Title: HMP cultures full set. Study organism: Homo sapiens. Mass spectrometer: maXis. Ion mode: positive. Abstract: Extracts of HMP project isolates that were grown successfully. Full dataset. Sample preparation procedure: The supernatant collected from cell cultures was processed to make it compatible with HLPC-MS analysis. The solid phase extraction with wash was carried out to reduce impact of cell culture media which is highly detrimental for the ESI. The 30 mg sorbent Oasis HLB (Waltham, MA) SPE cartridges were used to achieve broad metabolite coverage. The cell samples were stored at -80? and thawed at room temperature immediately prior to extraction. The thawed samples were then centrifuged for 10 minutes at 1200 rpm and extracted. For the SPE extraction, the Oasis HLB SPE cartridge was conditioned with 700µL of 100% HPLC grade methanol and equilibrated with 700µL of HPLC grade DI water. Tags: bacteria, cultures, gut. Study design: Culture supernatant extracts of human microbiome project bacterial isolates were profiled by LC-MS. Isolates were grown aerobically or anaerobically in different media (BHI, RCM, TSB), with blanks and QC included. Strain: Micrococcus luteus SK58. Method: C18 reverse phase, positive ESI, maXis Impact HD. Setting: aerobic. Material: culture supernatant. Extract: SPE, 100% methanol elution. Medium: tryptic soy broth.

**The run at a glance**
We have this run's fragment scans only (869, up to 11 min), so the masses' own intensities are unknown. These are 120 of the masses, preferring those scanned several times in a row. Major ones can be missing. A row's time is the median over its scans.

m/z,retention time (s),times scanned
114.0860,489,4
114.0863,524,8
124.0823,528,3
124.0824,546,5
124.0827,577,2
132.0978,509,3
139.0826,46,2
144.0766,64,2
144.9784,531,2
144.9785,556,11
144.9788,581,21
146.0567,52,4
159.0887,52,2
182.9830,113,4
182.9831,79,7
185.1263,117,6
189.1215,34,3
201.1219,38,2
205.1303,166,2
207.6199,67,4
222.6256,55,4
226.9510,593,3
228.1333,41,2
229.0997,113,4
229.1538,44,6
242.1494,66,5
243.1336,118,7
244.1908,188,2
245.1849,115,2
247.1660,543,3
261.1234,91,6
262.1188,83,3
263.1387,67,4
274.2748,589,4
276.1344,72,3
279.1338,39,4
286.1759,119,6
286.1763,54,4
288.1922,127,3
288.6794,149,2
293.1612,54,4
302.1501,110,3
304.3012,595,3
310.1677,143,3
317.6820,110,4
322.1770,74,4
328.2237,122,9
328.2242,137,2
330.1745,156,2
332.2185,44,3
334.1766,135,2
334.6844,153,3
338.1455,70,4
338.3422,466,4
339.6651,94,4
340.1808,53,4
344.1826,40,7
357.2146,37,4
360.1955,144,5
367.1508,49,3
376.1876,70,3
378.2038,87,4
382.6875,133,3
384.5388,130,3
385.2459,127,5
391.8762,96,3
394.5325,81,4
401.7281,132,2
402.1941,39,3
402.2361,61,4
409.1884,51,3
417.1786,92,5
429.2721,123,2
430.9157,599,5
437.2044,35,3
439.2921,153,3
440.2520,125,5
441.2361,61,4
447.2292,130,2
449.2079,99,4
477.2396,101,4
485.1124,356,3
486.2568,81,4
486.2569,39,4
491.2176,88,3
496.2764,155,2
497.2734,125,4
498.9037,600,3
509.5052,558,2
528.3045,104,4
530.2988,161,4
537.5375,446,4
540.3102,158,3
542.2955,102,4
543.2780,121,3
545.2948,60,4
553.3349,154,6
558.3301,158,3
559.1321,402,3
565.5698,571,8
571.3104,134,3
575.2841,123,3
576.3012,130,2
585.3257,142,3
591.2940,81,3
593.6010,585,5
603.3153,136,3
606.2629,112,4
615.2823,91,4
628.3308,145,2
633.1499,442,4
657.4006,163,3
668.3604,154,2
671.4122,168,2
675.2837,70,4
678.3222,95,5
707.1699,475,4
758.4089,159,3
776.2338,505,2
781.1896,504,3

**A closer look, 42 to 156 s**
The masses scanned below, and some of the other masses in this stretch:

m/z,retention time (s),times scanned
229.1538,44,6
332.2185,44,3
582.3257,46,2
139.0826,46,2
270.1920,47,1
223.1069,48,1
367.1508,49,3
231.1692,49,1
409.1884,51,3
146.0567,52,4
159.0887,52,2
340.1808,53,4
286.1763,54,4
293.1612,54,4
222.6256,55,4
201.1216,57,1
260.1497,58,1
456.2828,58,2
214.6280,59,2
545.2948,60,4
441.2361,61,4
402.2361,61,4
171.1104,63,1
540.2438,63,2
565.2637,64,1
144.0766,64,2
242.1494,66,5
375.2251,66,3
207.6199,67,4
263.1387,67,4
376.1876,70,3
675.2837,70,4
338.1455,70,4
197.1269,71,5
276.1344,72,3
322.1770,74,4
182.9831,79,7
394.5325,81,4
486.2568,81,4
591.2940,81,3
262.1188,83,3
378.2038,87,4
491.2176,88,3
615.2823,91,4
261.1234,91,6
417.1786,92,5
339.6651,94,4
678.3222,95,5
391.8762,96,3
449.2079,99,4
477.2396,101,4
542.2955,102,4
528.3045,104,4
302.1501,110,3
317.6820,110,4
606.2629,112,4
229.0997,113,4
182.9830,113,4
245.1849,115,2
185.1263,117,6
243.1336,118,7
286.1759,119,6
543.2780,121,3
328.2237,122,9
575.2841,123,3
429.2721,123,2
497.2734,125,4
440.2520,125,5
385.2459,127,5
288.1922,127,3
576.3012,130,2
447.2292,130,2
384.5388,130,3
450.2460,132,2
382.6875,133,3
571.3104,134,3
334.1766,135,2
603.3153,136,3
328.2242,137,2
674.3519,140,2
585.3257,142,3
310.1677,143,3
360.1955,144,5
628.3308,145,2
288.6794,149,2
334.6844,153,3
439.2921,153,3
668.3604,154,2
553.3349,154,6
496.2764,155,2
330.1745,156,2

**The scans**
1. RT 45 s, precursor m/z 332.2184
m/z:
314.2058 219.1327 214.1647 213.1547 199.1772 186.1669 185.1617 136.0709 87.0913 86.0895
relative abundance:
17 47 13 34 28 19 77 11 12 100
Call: Ion formula C15H30N3O5+; adduct and structure open. A better scan would help confirm this.

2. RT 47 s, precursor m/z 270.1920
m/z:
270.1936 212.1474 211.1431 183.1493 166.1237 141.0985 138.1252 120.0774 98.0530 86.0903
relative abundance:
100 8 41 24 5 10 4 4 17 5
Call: C12H24N5O2+; most likely C12H23N5O2 as [M+H]+. No structure assigned.
Peaks: 120.0774 C3H10N3O2+; 183.1493 C10H19N2O+; 211.1431 C11H19N2O2+; 270.1936 precursor
Candidates for C12H23N5O2 [M+H]+, with the chance of each: cyclo(L-Leu-Arg), CC(C)CC1NC(=O)C(CCCNC(=N)N)NC1=O 0.15; other 0.85

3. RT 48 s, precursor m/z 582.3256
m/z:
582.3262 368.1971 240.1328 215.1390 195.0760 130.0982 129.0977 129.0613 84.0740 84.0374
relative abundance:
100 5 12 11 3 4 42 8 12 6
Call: C26H44N7O8+; most likely C26H43N7O8 as [M+H]+. No structure assigned.

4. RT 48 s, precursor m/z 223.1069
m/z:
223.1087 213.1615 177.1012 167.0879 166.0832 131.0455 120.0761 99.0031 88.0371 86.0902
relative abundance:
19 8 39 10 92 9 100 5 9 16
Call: Ion formula C11H15N2O3+; adduct and structure open. A better scan would help confirm this. Much of the strong signal is not assigned to this ion.

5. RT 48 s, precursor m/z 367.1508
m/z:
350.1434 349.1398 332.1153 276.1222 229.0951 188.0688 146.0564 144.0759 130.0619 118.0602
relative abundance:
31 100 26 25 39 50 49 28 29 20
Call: [M+H]+ of C17H22N2O7; probably 1-beta-D-Glucopyranosyl-L-tryptophan, NC(Cc1cn(C2OC(CO)C(O)C(O)C2O)c2ccccc12)C(=O)O or a near isomer.
Peaks: 188.0688 C11H10NO2+; 229.0951 C13H13N2O2+; 276.1222 C15H18NO4+; 349.1398 C17H21N2O6+

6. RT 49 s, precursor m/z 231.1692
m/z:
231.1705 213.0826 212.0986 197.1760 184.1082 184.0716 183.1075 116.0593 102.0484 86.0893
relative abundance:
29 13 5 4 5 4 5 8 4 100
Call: Ion formula C11H23N2O3+; adduct and structure open. A better scan would help confirm this. Much of the strong signal is not assigned to this ion.

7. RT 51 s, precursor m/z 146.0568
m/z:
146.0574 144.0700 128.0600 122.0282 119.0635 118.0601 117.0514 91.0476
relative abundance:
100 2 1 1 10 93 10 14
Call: Ion formula probably C7H9NNaO+. A better scan would help confirm this.

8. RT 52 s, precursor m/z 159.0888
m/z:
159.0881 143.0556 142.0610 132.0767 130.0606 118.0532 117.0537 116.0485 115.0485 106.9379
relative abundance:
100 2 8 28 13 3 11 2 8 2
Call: Ion formula probably C5H11N4O2+. May be an in-source fragment.
Peaks: 130.0606 C4H8N3O2+; 132.0767 C4H10N3O2+; 142.0610 C5H8N3O2+; 143.0556 C4H7N4O2+; 159.0881 precursor

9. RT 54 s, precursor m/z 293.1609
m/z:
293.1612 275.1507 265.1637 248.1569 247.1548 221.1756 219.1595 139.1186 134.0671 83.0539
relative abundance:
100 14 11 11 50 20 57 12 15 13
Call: Ion formula probably C14H21N4O3+. A better scan would help confirm this.
Peaks: 219.1595 C12H19N4+; 221.1756 C12H21N4+; 247.1548 C13H19N4O+; 265.1637 C13H21N4O2+; 275.1507 C14H19N4O2+; 293.1612 precursor

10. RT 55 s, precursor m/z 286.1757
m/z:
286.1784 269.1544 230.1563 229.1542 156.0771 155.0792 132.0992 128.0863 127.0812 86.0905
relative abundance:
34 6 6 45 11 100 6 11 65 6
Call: C13H24N3O4+; most likely C13H23N3O4 as [M+H]+. No structure assigned. Much of the strong signal is not assigned to this ion.

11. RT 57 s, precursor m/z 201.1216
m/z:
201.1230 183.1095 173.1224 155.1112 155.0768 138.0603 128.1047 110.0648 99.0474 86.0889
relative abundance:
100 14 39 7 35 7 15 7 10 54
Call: Ion formula C9H17N2O3+; adduct and structure open. A better scan would help confirm this. Much of the strong signal is not assigned to this ion.

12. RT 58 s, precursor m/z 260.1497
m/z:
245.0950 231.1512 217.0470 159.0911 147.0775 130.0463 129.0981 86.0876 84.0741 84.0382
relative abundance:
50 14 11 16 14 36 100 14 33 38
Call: Low-mass fragments fit 159.0911 C10H11N2+.

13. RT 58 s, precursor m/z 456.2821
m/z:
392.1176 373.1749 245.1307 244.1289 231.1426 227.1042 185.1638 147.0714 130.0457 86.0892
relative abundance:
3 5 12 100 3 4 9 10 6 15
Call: Ion formula probably C21H38N5O6+. A better scan would help confirm this.
Peaks: 185.1638 C10H21N2O+; 244.1289 C10H18N3O4+

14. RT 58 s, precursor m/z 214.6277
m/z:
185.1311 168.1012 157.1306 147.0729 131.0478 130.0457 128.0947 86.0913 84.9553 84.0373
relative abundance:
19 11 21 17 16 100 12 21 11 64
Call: No confident match or formula.

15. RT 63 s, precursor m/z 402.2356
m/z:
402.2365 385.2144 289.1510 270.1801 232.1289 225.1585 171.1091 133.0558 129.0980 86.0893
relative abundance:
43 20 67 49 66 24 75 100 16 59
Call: C17H32N5O6+; most likely C17H31N5O6 as [M+H]+. No structure assigned.

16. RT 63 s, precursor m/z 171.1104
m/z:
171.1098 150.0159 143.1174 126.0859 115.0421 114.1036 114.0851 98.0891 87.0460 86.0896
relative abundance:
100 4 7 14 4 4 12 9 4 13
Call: Not annotated.

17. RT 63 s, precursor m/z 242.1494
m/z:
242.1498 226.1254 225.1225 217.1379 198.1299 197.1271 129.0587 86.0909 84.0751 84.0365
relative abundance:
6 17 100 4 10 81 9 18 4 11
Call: C11H20N3O3+; most likely C11H19N3O3 as [M+H]+. No structure assigned. A better scan would help confirm this.
Peaks: 197.1271 C10H17N2O2+; 225.1225 C11H17N2O3+; 242.1498 precursor

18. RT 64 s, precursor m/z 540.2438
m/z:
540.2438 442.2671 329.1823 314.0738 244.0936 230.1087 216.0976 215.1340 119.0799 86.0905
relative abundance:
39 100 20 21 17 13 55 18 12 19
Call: C20H39N5O10P+; most likely C20H38N5O10P as [M+H]+. No structure assigned.
Peaks: 314.0738 C8H17N3O8P+; 442.2671 C20H36N5O6+; 540.2438 precursor

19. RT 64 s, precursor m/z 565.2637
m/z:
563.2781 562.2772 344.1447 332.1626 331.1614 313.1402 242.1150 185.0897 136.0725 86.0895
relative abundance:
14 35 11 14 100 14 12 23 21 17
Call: C25H37N6O9+; most likely C25H36N6O9 as [M+H]+. No structure assigned. A better scan would help confirm this.
Peaks: 185.0897 C6H11N5O2+•; 331.1614 C13H23N4O6+; 344.1447 C14H22N3O7+
Candidates for C25H36N6O9 [M+H]+, with the chance of each: CC(N)C(=O)NC(Cc1ccc(O)cc1)C(=O)N1CCCC1C(=O)NC(CO)C(=O)NCC(=O)NC(C)C(=O)O (in silico) 0.08; CC(NC(=O)CNC(=O)C(CO)NC(=O)C1CCCN1C(=O)C(C)NC(=O)C(N)Cc1ccc(O)cc1)C(=O)O (in silico) 0.03; other 0.89

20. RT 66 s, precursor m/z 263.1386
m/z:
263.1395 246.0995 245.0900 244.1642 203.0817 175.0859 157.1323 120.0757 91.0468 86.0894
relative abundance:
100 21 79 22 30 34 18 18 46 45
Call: Ion formula probably C14H19N2O3+. A better scan would help confirm this. Much of the strong signal is not assigned to this ion.

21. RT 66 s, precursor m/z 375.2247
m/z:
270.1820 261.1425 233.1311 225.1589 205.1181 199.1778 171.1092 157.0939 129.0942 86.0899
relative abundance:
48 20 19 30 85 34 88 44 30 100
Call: Ion formula probably C16H31N4O6+. A better scan would help confirm this.

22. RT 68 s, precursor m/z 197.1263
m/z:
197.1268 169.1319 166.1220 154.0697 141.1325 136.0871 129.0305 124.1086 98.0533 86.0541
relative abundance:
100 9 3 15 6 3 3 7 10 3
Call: Mass differences fit CO to 169.1319.

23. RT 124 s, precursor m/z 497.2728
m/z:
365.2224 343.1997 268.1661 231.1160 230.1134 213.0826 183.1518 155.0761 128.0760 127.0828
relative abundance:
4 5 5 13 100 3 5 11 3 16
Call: Tentatively CCC(C)C(NC(=O)C1CCCN1C(=O)CN)C(=O)N1CCCC1C(=O)NC(CC(N)=O)C(=O)O or a related isomer (C22H36N6O7, [M+H]+). Class: Polypeptides.
Peaks: 230.1134 C9H16N3O4+; 343.1997 C20H27N2O3+

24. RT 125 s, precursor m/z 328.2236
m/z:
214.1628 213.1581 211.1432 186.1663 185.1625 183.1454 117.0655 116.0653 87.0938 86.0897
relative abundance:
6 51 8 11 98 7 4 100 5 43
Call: Ion formula C16H30N3O4+; adduct and structure open. A better scan would help confirm this. Much of the strong signal is not assigned to this ion.

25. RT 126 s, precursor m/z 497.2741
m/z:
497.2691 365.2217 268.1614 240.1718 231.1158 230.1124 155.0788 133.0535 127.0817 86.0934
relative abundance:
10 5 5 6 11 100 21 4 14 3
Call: Tentatively CCC(C)C(NC(=O)C1CCCN1C(=O)CN)C(=O)N1CCCC1C(=O)NC(CC(N)=O)C(=O)O or a related isomer (C22H36N6O7, [M+H]+).
Peaks: 155.0788 C5H9N5O+•; 230.1124 C9H16N3O4+; 268.1614 C8H22N5O5+; 497.2691 precursor

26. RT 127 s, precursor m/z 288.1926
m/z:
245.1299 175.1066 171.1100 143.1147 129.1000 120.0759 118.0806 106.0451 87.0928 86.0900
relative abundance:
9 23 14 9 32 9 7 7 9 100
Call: Ion formula probably C13H26N3O4+. A better scan would help confirm this. Much of the strong signal is not assigned to this ion.

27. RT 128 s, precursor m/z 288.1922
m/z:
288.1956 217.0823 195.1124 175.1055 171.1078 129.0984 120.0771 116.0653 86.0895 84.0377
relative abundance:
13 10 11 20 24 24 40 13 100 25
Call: Ion formula probably C13H26N3O4+. A better scan would help confirm this. Much of the strong signal is not assigned to this ion.

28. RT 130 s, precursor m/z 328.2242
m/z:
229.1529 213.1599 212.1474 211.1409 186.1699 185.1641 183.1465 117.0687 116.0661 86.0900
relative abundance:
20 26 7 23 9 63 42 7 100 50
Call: Ion formula C16H30N3O4+; adduct and structure open. A better scan would help confirm this. Much of the strong signal is not assigned to this ion.

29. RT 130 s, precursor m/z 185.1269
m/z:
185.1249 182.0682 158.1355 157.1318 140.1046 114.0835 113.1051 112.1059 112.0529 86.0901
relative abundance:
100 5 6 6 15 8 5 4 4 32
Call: Mass differences fit CO to 157.1318, CH3NO to 140.1046.

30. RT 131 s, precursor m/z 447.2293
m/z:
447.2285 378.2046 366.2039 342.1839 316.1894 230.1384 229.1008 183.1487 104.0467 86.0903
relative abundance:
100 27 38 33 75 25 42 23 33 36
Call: C19H35N4O6S+; most likely C19H34N4O6S as [M+H]+. No structure assigned. A better scan would help confirm this.
Peaks: 183.1487 C10H19N2O+; 230.1384 C11H20NO4+; 342.1839 C16H28N3O3S+; 378.2046 C16H32N3O5S+

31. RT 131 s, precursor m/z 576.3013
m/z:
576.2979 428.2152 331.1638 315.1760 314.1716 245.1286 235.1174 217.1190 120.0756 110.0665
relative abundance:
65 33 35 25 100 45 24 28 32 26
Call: Ion formula probably C28H42N5O8+. A better scan would help confirm this.
Peaks: 120.0756 C3H10N3O2+; 217.1190 C9H17N2O4+; 245.1286 C14H17N2O2+; 331.1638 C18H23N2O4+; 576.2979 precursor

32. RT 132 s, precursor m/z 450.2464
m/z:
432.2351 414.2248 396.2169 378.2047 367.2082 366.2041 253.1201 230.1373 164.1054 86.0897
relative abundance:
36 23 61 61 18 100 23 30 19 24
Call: Ion formula probably C19H36N3O9+.

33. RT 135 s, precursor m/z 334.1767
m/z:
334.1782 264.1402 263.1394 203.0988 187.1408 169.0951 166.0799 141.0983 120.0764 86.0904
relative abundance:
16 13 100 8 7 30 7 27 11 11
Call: C17H24N3O4+; most likely C17H23N3O4 as [M+H]+. No structure assigned. A better scan would help confirm this.
Peaks: 120.0764 C3H10N3O2+; 263.1394 C14H19N2O3+; 334.1782 precursor
Candidates for C17H23N3O4 [M+H]+, with the chance of each: Phe-Ala-Pro, CC(NC(=O)C(N)Cc1ccccc1)C(=O)N1CCCC1C(=O)O 0.19; Ala-Phe-Pro, CC(N)C(=O)NC(Cc1ccccc1)C(=O)N1CCCC1C(=O)O 0.15; other 0.66

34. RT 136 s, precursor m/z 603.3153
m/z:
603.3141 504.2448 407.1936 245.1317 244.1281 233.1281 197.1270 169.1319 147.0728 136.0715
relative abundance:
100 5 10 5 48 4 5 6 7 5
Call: [M+H]+ of C29H42N6O8; probably CC(C)C(N)C(=O)N1CCCC1C(=O)NC(Cc1ccc(O)cc1)C(=O)N1CCCC1C(=O)NC(CCC(N)=O)C(=O)O or a near isomer.
Peaks: 136.0715 C3H10N3O3+; 197.1270 C10H17N2O2+; 233.1281 C13H17N2O2+; 244.1281 C10H18N3O4+; 504.2448 C24H34N5O7+; 603.3141 precursor

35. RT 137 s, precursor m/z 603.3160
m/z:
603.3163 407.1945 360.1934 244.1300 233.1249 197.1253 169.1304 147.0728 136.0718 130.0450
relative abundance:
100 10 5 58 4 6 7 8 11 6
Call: [M+H]+ of C29H42N6O8; probably CC(C)C(N)C(=O)N1CCCC1C(=O)NC(Cc1ccc(O)cc1)C(=O)N1CCCC1C(=O)NC(CCC(N)=O)C(=O)O or a near isomer.
Peaks: 136.0718 C3H10N3O3+; 197.1253 C5H17N4O4+; 603.3163 precursor

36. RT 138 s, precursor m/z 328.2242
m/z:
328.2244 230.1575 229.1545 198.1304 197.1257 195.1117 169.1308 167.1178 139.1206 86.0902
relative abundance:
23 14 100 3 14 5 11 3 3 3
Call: Tentatively Ile-Pro-Val, CCC(C)C(N)C(=O)N1CCCC1C(=O)NC(C(=O)O)C(C)C or a related isomer (C16H29N3O4, [M+H]+). A better scan would help confirm this.
Peaks: 195.1117 C10H15N2O2+; 229.1545 C11H21N2O3+; 328.2244 precursor
Candidates for C16H29N3O4 [M+H]+, with the chance of each: Ile-Pro-Val, CCC(C)C(N)C(=O)N1CCCC1C(=O)NC(C(=O)O)C(C)C 0.25; Leu-Pro-Val, CC(C)CC(N)C(=O)N1CCCC1C(=O)NC(C(=O)O)C(C)C 0.11; other 0.64

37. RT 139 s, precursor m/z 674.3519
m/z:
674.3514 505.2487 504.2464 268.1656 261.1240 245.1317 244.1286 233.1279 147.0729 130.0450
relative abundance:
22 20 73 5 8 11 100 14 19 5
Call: Tentatively CC(N)C(=O)NC(C(=O)N1CCCC1C(=O)NC(Cc1ccc(O)cc1)C(=O)N1CCCC1C(=O)NC(CCC(N)=O)C(=O)O)C(C)C or a related isomer (C32H47N7O9, [M+H]+).
Peaks: 233.1279 C13H17N2O2+; 261.1240 C14H17N2O3+; 268.1656 C13H22N3O3+; 674.3514 precursor

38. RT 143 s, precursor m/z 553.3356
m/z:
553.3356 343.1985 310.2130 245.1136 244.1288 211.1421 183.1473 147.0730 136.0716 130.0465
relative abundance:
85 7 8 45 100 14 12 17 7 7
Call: Tentatively CC(C)CC(N)C(=O)N1CCCC1C(=O)NC(C(=O)N1CCCC1C(=O)NC(CCC(N)=O)C(=O)O)C(C)C or a related isomer (C26H44N6O7, [M+H]+).
Peaks: 136.0716 C3H10N3O3+; 244.1288 C10H18N3O4+; 553.3356 precursor

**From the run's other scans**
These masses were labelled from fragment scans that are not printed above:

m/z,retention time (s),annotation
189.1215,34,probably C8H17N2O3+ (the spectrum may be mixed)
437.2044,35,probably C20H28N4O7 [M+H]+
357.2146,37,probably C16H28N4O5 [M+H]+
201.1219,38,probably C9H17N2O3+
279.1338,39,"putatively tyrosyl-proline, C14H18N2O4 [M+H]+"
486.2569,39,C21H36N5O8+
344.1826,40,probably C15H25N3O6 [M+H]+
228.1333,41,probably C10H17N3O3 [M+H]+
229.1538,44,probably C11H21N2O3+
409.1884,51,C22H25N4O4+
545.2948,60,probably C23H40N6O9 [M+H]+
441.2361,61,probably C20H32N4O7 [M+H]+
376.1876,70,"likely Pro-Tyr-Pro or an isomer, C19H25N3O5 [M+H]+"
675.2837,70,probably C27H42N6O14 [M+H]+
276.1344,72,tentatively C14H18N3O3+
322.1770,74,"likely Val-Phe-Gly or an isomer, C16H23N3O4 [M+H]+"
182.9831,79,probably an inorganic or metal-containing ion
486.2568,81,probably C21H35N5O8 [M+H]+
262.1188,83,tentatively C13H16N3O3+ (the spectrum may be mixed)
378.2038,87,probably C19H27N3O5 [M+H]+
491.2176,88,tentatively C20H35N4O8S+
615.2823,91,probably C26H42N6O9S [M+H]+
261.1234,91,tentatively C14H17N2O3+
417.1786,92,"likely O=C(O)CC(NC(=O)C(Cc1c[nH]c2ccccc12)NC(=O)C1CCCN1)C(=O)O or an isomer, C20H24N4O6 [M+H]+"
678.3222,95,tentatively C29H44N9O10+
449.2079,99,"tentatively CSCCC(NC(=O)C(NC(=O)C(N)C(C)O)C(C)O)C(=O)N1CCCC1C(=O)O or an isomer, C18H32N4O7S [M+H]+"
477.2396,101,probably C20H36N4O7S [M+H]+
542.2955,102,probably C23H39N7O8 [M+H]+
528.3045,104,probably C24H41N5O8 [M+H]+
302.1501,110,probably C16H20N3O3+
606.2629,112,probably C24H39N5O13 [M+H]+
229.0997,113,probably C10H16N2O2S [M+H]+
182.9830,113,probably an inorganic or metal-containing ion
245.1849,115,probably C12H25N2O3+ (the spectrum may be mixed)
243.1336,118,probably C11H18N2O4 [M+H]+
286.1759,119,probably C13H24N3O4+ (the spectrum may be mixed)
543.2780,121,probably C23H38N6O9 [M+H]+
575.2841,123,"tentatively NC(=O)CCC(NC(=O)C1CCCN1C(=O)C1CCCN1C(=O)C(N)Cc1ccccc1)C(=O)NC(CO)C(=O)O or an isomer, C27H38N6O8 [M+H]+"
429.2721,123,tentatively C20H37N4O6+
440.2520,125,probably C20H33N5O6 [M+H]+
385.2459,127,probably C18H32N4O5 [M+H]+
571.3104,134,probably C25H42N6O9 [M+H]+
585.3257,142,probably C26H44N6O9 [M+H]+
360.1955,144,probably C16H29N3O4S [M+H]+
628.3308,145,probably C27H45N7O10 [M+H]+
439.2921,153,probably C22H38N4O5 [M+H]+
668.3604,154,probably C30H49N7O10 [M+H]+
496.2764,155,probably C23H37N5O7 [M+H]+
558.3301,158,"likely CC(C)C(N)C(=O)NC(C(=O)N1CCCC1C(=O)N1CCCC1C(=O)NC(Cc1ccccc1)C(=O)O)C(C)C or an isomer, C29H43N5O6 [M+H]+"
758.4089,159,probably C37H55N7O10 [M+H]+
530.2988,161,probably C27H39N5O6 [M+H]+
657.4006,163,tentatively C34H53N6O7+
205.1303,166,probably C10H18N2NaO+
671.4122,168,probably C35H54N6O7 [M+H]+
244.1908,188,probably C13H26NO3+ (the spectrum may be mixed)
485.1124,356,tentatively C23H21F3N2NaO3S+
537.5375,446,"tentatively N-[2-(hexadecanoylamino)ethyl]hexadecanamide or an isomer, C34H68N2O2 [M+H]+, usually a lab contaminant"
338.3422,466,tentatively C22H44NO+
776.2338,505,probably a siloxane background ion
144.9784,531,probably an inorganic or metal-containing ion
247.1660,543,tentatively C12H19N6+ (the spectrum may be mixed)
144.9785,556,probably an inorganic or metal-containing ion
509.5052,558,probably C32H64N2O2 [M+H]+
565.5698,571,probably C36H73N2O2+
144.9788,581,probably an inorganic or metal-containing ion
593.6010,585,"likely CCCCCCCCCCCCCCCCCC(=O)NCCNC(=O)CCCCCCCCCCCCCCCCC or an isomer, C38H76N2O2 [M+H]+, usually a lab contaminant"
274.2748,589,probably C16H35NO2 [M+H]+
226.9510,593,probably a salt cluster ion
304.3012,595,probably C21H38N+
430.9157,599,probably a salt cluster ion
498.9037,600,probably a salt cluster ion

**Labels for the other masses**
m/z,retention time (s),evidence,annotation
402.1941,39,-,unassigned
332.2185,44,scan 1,probably C15H30N3O5+
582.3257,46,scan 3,probably C26H43N7O8 [M+H]+
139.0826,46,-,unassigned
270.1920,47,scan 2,probably C12H23N5O2 [M+H]+
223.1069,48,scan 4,probably C11H15N2O3+ (the spectrum may be mixed)
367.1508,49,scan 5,"likely 1-beta-D-Glucopyranosyl-L-tryptophan or an isomer, C17H22N2O7 [M+H]+"
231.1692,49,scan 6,probably C11H23N2O3+ (the spectrum may be mixed)
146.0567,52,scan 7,tentatively C7H9NNaO+
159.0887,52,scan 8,tentatively C5H11N4O2+
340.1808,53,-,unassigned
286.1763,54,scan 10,probably C13H23N3O4 [M+H]+ (the spectrum may be mixed)
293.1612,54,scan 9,tentatively C14H21N4O3+
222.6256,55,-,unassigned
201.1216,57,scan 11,probably C9H17N2O3+ (the spectrum may be mixed)
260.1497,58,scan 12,unassigned
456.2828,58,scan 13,tentatively C21H38N5O6+
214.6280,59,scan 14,unassigned
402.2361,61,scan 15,probably C17H31N5O6 [M+H]+
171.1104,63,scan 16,unassigned
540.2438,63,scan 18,probably C20H38N5O10P [M+H]+
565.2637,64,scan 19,probably C25H36N6O9 [M+H]+
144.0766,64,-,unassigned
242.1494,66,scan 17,probably C11H19N3O3 [M+H]+
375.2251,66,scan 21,tentatively C16H31N4O6+
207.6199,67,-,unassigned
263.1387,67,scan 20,tentatively C14H19N2O3+ (the spectrum may be mixed)
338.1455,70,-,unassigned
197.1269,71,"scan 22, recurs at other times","unassigned (perhaps background, or a peak's tail)"
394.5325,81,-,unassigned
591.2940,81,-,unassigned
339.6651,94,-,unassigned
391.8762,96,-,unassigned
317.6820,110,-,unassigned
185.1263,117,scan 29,unassigned
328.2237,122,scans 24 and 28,probably C16H30N3O4+ (the spectrum may be mixed)
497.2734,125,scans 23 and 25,"tentatively CCC(C)C(NC(=O)C1CCCN1C(=O)CN)C(=O)N1CCCC1C(=O)NC(CC(N)=O)C(=O)O or an isomer, C22H36N6O7 [M+H]+"
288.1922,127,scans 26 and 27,tentatively C13H26N3O4+ (the spectrum may be mixed)
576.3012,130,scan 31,tentatively C28H42N5O8+
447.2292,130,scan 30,probably C19H34N4O6S [M+H]+
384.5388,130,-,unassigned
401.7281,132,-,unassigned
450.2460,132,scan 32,tentatively C19H36N3O9+
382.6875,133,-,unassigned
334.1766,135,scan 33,probably C17H23N3O4 [M+H]+
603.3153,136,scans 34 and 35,"likely CC(C)C(N)C(=O)N1CCCC1C(=O)NC(Cc1ccc(O)cc1)C(=O)N1CCCC1C(=O)NC(CCC(N)=O)C(=O)O or an isomer, C29H42N6O8 [M+H]+"
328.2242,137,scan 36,"tentatively Ile-Pro-Val or an isomer, C16H29N3O4 [M+H]+"
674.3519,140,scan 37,"tentatively CC(N)C(=O)NC(C(=O)N1CCCC1C(=O)NC(Cc1ccc(O)cc1)C(=O)N1CCCC1C(=O)NC(CCC(N)=O)C(=O)O)C(C)C or an isomer, C32H47N7O9 [M+H]+"
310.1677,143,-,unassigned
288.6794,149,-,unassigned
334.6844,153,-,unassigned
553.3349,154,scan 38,"tentatively CC(C)CC(N)C(=O)N1CCCC1C(=O)NC(C(=O)N1CCCC1C(=O)NC(CCC(N)=O)C(=O)O)C(C)C or an isomer, C26H44N6O7 [M+H]+"
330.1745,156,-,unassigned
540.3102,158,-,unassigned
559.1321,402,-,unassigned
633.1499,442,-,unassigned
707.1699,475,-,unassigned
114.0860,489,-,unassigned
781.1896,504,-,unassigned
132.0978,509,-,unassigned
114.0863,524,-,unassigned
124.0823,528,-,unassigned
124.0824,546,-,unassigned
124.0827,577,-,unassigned